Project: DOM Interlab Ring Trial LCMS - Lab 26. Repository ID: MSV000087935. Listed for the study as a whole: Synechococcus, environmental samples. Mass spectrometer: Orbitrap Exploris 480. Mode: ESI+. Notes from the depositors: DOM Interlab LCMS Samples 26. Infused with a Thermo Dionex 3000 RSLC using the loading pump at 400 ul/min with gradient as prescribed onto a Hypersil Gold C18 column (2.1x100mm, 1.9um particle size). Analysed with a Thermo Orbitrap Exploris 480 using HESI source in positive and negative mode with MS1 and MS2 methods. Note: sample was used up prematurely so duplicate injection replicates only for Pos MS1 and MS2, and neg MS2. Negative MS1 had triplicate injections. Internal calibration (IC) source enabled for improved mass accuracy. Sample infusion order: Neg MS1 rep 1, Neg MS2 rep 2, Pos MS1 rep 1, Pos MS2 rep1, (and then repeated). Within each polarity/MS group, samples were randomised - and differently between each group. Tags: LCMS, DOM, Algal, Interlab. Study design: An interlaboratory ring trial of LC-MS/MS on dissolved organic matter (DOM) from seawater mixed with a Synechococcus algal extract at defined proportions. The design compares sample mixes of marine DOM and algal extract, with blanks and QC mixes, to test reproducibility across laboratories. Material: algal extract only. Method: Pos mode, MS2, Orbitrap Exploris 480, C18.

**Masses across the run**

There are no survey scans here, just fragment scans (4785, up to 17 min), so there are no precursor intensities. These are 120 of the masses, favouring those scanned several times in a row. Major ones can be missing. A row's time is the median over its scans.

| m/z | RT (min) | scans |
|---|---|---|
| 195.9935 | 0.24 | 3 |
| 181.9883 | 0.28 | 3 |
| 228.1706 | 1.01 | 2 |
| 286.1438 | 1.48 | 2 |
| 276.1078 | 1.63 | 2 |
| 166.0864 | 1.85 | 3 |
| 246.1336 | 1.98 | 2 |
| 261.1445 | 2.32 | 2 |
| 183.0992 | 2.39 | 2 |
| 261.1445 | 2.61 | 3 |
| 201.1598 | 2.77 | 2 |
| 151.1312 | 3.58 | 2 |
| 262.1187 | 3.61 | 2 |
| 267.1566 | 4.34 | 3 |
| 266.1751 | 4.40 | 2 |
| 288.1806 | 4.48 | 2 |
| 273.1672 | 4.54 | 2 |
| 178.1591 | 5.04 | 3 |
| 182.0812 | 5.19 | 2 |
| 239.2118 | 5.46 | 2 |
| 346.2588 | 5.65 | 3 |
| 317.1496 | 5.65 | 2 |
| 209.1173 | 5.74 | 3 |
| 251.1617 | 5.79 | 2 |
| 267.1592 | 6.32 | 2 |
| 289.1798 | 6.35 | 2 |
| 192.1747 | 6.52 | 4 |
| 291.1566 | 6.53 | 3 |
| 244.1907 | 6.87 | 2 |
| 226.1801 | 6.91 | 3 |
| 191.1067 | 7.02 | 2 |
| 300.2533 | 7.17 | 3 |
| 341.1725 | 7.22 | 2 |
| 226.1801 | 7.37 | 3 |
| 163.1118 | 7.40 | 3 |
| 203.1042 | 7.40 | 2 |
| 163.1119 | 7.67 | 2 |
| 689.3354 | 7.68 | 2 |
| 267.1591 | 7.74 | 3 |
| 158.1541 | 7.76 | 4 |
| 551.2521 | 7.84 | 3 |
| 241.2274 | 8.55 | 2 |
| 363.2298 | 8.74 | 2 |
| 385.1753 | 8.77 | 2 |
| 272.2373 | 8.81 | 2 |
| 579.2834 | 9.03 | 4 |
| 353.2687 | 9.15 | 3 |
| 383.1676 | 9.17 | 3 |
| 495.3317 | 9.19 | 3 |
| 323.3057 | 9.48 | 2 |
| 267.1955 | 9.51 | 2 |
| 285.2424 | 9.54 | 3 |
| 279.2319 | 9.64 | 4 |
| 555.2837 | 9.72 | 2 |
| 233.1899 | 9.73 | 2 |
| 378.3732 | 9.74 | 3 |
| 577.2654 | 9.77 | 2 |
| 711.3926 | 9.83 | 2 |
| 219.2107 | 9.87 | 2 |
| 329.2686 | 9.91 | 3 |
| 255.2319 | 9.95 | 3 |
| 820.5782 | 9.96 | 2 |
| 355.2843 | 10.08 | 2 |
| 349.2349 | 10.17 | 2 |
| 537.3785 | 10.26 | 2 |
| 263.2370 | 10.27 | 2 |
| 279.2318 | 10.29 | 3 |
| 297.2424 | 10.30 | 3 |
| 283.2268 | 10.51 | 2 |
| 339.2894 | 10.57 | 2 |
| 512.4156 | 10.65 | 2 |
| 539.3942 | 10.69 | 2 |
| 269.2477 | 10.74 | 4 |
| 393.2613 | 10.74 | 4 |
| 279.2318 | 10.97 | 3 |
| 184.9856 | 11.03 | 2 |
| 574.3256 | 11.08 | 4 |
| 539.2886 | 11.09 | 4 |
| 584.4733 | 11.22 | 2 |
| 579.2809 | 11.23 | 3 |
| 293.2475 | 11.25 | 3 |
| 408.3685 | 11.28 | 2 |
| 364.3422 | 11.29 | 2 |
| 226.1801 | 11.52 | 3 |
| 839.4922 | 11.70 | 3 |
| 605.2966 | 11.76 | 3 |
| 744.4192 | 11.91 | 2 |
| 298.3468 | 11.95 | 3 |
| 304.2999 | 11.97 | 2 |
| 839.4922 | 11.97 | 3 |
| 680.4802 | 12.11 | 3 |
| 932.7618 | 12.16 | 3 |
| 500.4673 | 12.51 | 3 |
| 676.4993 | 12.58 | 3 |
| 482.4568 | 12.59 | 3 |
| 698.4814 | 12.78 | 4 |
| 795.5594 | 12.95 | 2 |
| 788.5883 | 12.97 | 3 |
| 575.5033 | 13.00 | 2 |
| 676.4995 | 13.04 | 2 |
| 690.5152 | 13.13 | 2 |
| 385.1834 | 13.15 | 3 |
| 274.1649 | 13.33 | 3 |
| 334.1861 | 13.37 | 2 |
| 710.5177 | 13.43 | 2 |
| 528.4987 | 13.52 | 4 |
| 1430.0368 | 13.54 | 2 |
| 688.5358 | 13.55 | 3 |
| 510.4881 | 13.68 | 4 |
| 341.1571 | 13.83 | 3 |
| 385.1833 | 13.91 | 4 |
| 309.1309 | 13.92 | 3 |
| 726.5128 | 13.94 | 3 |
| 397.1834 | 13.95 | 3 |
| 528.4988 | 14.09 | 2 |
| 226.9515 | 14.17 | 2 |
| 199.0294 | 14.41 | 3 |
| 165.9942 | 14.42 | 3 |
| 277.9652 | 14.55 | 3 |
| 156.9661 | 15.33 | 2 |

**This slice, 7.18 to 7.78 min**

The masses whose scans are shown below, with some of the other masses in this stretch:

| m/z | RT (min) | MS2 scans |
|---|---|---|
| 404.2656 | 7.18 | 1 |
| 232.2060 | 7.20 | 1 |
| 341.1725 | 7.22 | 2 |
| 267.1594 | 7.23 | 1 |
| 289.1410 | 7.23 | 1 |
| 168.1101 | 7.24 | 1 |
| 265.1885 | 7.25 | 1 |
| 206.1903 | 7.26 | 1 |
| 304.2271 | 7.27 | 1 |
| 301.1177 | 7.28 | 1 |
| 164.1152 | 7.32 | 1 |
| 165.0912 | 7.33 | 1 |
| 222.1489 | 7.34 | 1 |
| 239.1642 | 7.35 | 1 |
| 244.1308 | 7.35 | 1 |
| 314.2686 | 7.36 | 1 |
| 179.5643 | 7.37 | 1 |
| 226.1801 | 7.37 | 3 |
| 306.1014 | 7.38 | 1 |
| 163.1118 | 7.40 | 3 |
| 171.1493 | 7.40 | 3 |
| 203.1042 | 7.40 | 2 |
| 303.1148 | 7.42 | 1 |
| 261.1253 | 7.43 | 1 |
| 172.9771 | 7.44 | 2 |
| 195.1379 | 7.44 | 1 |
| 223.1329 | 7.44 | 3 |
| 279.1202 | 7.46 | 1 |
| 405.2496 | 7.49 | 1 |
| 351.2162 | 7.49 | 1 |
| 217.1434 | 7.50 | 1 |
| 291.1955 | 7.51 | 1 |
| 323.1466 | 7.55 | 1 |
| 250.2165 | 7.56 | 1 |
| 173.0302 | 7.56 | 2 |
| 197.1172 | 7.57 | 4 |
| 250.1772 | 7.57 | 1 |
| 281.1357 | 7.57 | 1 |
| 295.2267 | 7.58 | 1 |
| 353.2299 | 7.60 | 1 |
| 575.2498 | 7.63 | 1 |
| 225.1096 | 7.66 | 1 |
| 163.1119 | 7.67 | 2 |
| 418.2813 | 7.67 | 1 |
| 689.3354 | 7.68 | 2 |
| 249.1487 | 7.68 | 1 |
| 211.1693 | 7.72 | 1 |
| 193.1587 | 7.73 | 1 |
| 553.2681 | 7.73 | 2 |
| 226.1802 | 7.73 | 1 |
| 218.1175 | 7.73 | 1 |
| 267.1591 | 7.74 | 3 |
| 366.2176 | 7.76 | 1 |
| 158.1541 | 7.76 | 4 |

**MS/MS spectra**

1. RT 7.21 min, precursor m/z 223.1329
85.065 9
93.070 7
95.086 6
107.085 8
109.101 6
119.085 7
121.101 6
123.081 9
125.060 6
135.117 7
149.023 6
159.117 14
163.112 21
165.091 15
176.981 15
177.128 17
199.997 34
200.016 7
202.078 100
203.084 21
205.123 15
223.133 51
C13H19O3+; most likely C13H18O3 as [M+H]+. No structure assigned.

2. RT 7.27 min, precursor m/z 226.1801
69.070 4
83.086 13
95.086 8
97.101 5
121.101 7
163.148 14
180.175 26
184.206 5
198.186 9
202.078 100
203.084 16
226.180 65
Composition C13H24NO2+; not identified further.

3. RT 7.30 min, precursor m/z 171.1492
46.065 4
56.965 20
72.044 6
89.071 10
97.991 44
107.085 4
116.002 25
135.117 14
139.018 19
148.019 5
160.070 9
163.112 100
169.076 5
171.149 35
Ion formula probably C9H19N2O+. A better scan would help confirm this. Much of the strong signal is not assigned to this ion.

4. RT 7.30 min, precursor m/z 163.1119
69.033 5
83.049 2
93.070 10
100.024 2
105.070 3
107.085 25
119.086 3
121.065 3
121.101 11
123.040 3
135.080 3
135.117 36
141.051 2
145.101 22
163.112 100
Composition C11H15O+; not identified further.
Fragment ions: 69.033 C4H5O+ | 83.049 C5H7O+ | 93.070 C7H9+ | 105.070 C8H9+ | 107.085 C8H11+ | 119.086 C9H11+ | 121.065 C8H9O+ | 121.101 C9H13+ | 135.080 C9H11O+ | 135.117 C10H15+ | 145.101 C11H13+ | 163.112 C11H15O+ precursor

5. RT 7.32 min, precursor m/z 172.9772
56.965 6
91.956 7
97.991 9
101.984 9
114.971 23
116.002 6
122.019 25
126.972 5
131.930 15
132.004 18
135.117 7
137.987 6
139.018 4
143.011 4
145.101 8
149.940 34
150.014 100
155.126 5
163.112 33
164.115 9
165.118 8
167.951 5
Likely inorganic or metal-containing ion. A better scan would help confirm this.

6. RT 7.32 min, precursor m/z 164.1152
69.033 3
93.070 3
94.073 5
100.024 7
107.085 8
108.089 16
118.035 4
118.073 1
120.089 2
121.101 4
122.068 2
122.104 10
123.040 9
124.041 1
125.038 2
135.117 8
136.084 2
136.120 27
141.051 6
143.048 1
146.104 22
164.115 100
Composition C11H15O+; not identified further. The selected precursor is its M+1 isotope peak.

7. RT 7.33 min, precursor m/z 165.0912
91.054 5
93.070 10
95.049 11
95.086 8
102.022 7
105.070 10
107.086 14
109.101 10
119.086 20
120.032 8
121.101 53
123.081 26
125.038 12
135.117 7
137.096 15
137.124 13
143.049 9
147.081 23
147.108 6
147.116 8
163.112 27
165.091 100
Composition C10H13O2+; not identified further.
Structure candidates for C10H12O2 [M+H]+, most likely first: Duroquinone, CC1=C(C)C(=O)C(C)=C(C)C1=O, p=32% | 5,6-dimethylcyclohexa-1,5-diene-1,3-dicarbaldehyde, CC1=C(C)C(C=O)=CC(C=O)C1, p=9% | 6-methylbicyclo[4.1.0]hept-2-ene-1,2-dicarbaldehyde, CC12CCC=C(C=O)C1(C=O)C2, p=7% | none of these, p=52%
Fragment ions: 91.054 C7H7+ | 93.070 C7H9+ | 95.049 C6H7O+ | 95.086 C7H11+ | 105.070 C8H9+ | 107.086 C8H11+ | 109.101 C8H13+ | 119.086 C9H11+ | 121.101 C9H13+ | 123.081 C8H11O+ | 137.096 C9H13O+ | 147.081 C10H11O+ | 165.091 C10H13O2+ precursor

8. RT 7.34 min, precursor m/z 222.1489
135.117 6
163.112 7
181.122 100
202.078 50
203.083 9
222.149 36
Ion formula probably C13H20NO2+.
Fragment ions: 135.117 C10H15+ | 163.112 C11H15O+ | 181.122 C11H17O2+ | 222.149 C13H20NO2+ precursor

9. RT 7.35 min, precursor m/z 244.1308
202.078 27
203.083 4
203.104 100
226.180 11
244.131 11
Ion formula probably C13H19NNaO2+. This ion alone may not settle the call.
Fragment ions: 203.104 C11H16NaO2+ | 244.131 C13H19NNaO2+ precursor

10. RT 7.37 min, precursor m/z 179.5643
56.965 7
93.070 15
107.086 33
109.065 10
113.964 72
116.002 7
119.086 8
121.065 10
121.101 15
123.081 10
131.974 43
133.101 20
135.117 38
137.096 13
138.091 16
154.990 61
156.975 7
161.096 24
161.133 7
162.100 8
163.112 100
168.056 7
No confident formula. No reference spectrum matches.

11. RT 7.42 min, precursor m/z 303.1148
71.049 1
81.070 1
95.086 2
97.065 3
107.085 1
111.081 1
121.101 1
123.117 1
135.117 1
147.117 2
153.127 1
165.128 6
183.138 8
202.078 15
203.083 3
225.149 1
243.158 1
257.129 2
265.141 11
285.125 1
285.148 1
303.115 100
By mass alone: 165.128 C11H17O+, 147.117 C11H15+, 135.117 C10H15+, 123.117 C9H15+, 121.101 C9H13+, 111.081 C7H11O+, 107.085 C8H11+, 97.065 C6H9O+, 95.086 C7H11+, 71.049 C4H7O+. No confident formula. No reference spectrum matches.

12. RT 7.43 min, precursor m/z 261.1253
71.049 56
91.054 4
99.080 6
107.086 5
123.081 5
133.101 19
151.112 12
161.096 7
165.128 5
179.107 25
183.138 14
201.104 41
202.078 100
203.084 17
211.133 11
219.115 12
Neutral losses: C2H2O to 219.115, C2H4O2 to 201.104. By mass alone: 151.112 C10H15O+, 133.101 C10H13+, 99.080 C6H11O+, 71.049 C4H7O+. No confident formula. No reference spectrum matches.

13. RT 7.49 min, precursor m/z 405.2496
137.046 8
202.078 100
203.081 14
By mass alone: 137.046 C5H5N4O+. Ranked ion formulas (unconfirmed): C21H33N4O4+ 0.53. If right, neutral C21H32N4O4, [M+H]+. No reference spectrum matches.

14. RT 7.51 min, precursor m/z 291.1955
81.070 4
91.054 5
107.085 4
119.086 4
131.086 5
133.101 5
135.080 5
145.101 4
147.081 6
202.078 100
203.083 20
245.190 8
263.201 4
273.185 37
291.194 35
Composition C18H27O3+; not identified further.

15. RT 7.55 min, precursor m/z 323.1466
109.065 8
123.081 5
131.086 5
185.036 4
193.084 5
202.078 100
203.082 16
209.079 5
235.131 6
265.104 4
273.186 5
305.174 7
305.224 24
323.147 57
Ion formula probably C15H24NaO6+.

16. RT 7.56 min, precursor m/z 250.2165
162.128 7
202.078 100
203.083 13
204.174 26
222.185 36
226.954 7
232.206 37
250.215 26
Ion formula probably C16H28NO+.

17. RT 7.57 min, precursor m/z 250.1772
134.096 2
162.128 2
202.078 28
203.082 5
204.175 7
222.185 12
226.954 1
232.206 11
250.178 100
Composition C13H25NNaO2+; not identified further. This ion alone may not settle the call.

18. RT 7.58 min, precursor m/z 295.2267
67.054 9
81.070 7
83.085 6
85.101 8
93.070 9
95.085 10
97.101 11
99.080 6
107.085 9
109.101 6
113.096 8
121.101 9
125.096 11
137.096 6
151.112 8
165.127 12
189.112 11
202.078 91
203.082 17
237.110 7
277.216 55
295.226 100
C18H31O3+; most likely C18H30O3 as [M+H]+. No structure assigned.

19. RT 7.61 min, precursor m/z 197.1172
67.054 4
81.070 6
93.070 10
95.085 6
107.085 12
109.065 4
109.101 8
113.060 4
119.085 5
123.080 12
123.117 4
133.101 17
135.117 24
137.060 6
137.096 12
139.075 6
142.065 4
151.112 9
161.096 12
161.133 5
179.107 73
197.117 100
Tentatively Loliolide, CC1(C)CC(O)CC2(C)OC(=O)C=C12 (C11H16O3, [M+H]+).
Structure candidates for C11H16O3 [M+H]+, most likely first: Loliolide, CC1(C)CC(O)CC2(C)OC(=O)C=C12, p=62% | none of these, p=38%
Fragment ions: 67.054 C5H7+ | 81.070 C6H9+ | 93.070 C7H9+ | 95.085 C7H11+ | 107.085 C8H11+ | 109.065 C7H9O+ | 109.101 C8H13+ | 113.060 C6H9O2+ | 119.085 C9H11+ | 123.080 C8H11O+ | 123.117 C9H15+ | 133.101 C10H13+ | 135.117 C10H15+ | 137.060 C8H9O2+ | 137.096 C9H13O+ | 139.075 C8H11O2+ | 151.112 C10H15O+ | 161.096 C11H13O+ | 179.107 C11H15O2+ | 197.117 C11H17O3+ precursor

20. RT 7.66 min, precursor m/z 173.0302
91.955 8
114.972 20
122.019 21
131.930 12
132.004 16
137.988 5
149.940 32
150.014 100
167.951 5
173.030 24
Likely inorganic or metal-containing ion.

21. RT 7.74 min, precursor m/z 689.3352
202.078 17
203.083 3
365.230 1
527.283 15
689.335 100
Neutral losses: C6H10O5 to 527.283. Ranked ion formulas (unconfirmed): C31H54NaO15+ 0.34. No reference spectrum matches.

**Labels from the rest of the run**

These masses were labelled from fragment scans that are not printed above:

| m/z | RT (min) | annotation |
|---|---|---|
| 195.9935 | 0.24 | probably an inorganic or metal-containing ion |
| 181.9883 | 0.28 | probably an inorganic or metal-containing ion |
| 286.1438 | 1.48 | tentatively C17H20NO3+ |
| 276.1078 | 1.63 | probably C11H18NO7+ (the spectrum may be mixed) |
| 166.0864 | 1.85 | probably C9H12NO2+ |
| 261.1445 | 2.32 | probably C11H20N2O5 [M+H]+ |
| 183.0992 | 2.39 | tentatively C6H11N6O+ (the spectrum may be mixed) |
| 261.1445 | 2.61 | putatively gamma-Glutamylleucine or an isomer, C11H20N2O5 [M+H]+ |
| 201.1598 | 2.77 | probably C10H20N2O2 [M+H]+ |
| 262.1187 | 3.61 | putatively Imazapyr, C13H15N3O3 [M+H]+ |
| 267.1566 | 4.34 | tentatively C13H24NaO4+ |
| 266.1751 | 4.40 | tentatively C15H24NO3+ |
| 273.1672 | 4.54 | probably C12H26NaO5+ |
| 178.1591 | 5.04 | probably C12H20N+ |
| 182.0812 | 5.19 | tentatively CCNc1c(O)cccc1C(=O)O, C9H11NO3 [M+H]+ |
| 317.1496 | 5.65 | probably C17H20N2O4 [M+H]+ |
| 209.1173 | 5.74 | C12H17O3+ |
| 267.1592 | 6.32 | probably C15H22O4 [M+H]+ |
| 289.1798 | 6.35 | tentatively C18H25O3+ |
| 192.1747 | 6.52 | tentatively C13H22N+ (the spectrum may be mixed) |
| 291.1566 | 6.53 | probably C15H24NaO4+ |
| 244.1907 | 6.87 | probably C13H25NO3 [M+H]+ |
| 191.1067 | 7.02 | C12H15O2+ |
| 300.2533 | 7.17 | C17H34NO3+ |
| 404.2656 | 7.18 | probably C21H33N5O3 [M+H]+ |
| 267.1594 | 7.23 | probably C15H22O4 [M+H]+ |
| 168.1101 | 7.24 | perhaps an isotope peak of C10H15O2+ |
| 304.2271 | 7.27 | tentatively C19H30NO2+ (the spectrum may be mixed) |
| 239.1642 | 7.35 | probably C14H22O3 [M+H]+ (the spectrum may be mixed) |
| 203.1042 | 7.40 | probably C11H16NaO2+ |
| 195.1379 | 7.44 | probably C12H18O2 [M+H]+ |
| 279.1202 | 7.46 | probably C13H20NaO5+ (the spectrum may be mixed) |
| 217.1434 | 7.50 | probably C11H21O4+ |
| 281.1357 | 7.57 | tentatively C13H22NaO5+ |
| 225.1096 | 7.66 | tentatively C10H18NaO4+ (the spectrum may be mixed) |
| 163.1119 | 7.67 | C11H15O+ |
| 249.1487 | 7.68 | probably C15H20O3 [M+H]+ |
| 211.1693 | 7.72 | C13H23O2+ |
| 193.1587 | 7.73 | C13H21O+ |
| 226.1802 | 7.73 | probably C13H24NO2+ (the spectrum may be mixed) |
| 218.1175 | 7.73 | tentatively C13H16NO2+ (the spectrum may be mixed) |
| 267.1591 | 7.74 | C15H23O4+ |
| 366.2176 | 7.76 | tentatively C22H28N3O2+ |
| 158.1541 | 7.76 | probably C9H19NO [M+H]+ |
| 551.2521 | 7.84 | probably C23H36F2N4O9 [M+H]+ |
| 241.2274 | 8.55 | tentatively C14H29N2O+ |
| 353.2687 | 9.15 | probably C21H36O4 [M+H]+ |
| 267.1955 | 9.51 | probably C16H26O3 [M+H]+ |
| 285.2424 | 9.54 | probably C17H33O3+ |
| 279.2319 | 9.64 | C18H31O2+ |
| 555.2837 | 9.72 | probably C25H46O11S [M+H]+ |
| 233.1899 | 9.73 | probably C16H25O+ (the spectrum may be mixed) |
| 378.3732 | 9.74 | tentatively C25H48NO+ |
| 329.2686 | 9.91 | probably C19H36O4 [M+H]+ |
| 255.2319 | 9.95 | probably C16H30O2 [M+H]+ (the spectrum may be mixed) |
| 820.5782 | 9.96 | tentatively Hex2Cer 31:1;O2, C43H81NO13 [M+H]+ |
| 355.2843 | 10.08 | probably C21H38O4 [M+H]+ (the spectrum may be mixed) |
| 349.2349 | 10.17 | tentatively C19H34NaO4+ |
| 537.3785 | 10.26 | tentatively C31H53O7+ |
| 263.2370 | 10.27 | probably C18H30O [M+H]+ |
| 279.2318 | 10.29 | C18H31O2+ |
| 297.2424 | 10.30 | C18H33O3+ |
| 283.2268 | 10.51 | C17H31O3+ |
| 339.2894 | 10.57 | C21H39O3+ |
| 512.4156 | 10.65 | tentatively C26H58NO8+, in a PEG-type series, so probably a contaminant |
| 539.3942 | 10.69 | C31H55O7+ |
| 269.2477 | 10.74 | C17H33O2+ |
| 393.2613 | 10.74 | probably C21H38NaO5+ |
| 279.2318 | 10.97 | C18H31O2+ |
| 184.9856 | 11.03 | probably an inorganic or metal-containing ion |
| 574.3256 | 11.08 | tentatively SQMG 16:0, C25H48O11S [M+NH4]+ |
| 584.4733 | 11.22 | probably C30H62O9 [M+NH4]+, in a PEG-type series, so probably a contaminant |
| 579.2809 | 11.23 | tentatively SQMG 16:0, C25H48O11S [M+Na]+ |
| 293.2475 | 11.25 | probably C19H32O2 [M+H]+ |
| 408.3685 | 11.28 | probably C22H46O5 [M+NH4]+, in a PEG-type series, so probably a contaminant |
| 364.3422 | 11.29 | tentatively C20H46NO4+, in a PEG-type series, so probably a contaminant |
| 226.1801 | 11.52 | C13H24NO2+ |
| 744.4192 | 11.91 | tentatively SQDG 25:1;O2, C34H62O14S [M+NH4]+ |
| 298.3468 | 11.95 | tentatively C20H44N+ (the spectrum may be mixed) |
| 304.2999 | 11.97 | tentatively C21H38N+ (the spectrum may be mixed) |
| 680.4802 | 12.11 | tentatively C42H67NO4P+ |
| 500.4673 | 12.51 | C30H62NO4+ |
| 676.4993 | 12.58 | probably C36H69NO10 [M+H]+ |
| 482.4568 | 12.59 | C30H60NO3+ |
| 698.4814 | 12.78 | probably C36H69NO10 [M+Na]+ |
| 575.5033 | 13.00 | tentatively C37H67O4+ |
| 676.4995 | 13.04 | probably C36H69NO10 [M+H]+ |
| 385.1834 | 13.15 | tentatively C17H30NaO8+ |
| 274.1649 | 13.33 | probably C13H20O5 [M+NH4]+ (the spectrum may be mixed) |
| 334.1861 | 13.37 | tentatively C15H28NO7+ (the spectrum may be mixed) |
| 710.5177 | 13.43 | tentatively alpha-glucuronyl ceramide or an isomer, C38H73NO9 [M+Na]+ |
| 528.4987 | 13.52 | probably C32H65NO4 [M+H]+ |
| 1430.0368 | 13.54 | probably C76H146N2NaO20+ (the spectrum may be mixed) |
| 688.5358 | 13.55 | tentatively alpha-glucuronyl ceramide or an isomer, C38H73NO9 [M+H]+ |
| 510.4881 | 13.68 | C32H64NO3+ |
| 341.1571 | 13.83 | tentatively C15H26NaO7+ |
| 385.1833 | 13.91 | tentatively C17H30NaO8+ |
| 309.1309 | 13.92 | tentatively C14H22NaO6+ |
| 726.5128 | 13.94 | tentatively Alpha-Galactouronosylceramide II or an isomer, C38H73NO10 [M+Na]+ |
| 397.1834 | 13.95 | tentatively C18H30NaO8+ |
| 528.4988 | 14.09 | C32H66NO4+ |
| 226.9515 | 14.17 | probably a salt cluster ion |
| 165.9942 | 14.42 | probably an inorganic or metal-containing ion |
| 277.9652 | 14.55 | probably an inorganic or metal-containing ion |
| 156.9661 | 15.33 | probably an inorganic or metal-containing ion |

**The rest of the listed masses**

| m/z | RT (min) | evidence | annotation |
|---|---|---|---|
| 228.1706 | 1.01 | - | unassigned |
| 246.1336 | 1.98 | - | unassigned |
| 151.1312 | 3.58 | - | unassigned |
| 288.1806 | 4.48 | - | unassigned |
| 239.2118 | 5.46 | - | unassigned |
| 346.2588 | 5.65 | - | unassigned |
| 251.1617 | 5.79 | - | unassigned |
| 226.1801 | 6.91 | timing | probably [M+H-H2O]+ of the molecule that gives 244.1907 (C13H25NO3) |
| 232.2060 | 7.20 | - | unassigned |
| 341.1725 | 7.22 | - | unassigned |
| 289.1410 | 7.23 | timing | probably [M+Na]+ of the molecule that gives 267.1594 (C15H22O4) |
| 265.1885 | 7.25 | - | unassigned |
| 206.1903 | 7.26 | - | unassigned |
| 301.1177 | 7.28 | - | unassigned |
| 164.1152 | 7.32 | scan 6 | perhaps an isotope peak of C11H15O+ |
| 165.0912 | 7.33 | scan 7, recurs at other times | C10H13O2+ (perhaps background, or a peak's tail) |
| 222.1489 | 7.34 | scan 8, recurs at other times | tentatively C13H20NO2+ (perhaps background, or a peak's tail) |
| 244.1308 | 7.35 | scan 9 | tentatively C13H19NNaO2+ |
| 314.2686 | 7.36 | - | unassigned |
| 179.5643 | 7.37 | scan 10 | unassigned |
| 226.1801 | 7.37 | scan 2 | probably C13H24NO2+ |
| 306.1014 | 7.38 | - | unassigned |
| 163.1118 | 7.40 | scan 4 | C11H15O+ |
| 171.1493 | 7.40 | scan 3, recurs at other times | tentatively C9H19N2O+ (the spectrum may be mixed) (perhaps background, or a peak's tail) |
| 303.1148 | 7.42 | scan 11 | unassigned |
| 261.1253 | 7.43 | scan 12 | unassigned |
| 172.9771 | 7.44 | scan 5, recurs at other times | probably an inorganic or metal-containing ion (perhaps background, or a peak's tail) |
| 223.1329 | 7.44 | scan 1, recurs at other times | probably C13H18O3 [M+H]+ (perhaps background, or a peak's tail) |
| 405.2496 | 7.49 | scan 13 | unassigned |
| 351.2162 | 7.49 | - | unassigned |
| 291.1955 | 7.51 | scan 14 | probably C18H27O3+ |
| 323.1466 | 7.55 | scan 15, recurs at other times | tentatively C15H24NaO6+ (perhaps background, or a peak's tail) |
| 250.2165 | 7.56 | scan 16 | tentatively C16H28NO+ |
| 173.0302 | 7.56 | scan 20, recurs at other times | probably an inorganic or metal-containing ion (perhaps background, or a peak's tail) |
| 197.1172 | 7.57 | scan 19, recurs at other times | tentatively Loliolide, C11H16O3 [M+H]+ (perhaps background, or a peak's tail) |
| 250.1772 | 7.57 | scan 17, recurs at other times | probably C13H25NNaO2+ (perhaps background, or a peak's tail) |
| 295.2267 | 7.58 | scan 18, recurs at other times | probably C18H30O3 [M+H]+ (perhaps background, or a peak's tail) |
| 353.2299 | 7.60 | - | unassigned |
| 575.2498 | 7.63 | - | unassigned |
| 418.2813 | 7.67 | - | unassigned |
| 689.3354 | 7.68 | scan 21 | unassigned |
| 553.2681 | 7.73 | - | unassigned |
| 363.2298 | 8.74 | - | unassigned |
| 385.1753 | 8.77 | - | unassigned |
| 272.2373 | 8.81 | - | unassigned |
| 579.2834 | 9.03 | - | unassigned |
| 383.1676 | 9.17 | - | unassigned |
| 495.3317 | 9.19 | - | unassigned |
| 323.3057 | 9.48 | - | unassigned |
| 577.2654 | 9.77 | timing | probably [M+Na]+ of the molecule that gives 555.2837 (C25H46O11S) |
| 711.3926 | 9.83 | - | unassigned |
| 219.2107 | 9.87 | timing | probably [M+H-2H2O]+ of the molecule that gives 255.2319 (C16H30O2) |
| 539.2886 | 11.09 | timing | probably [M+H-H2O]+ of the molecule that gives 574.3256 (tentatively SQMG 16:0) |
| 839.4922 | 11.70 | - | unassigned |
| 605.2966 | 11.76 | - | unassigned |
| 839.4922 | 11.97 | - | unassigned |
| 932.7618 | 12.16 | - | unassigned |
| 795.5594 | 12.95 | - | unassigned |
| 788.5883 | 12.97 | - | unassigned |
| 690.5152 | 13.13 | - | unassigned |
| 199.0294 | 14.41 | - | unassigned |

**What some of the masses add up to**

- At 6.87 min, 2 masses probably come from one molecule, C13H25NO3: 244.1907 [M+H]+ and 226.1801 [M+H-H2O]+.
- At 7.23 min, 2 masses probably come from one molecule, C15H22O4: 267.1594 [M+H]+ and 289.1410 [M+Na]+.
- At 9.72 min, 2 masses probably come from one molecule, C25H46O11S: 555.2837 [M+H]+ and 577.2654 [M+Na]+.
- At 9.95 min, 2 masses probably come from one molecule, C16H30O2: 255.2319 [M+H]+ and 219.2107 [M+H-2H2O]+.
- At 11.08 min, 2 masses probably come from one molecule, tentatively SQMG 16:0 (C25H48O11S): 574.3256 [M+NH4]+ and 539.2886 [M+H-H2O]+.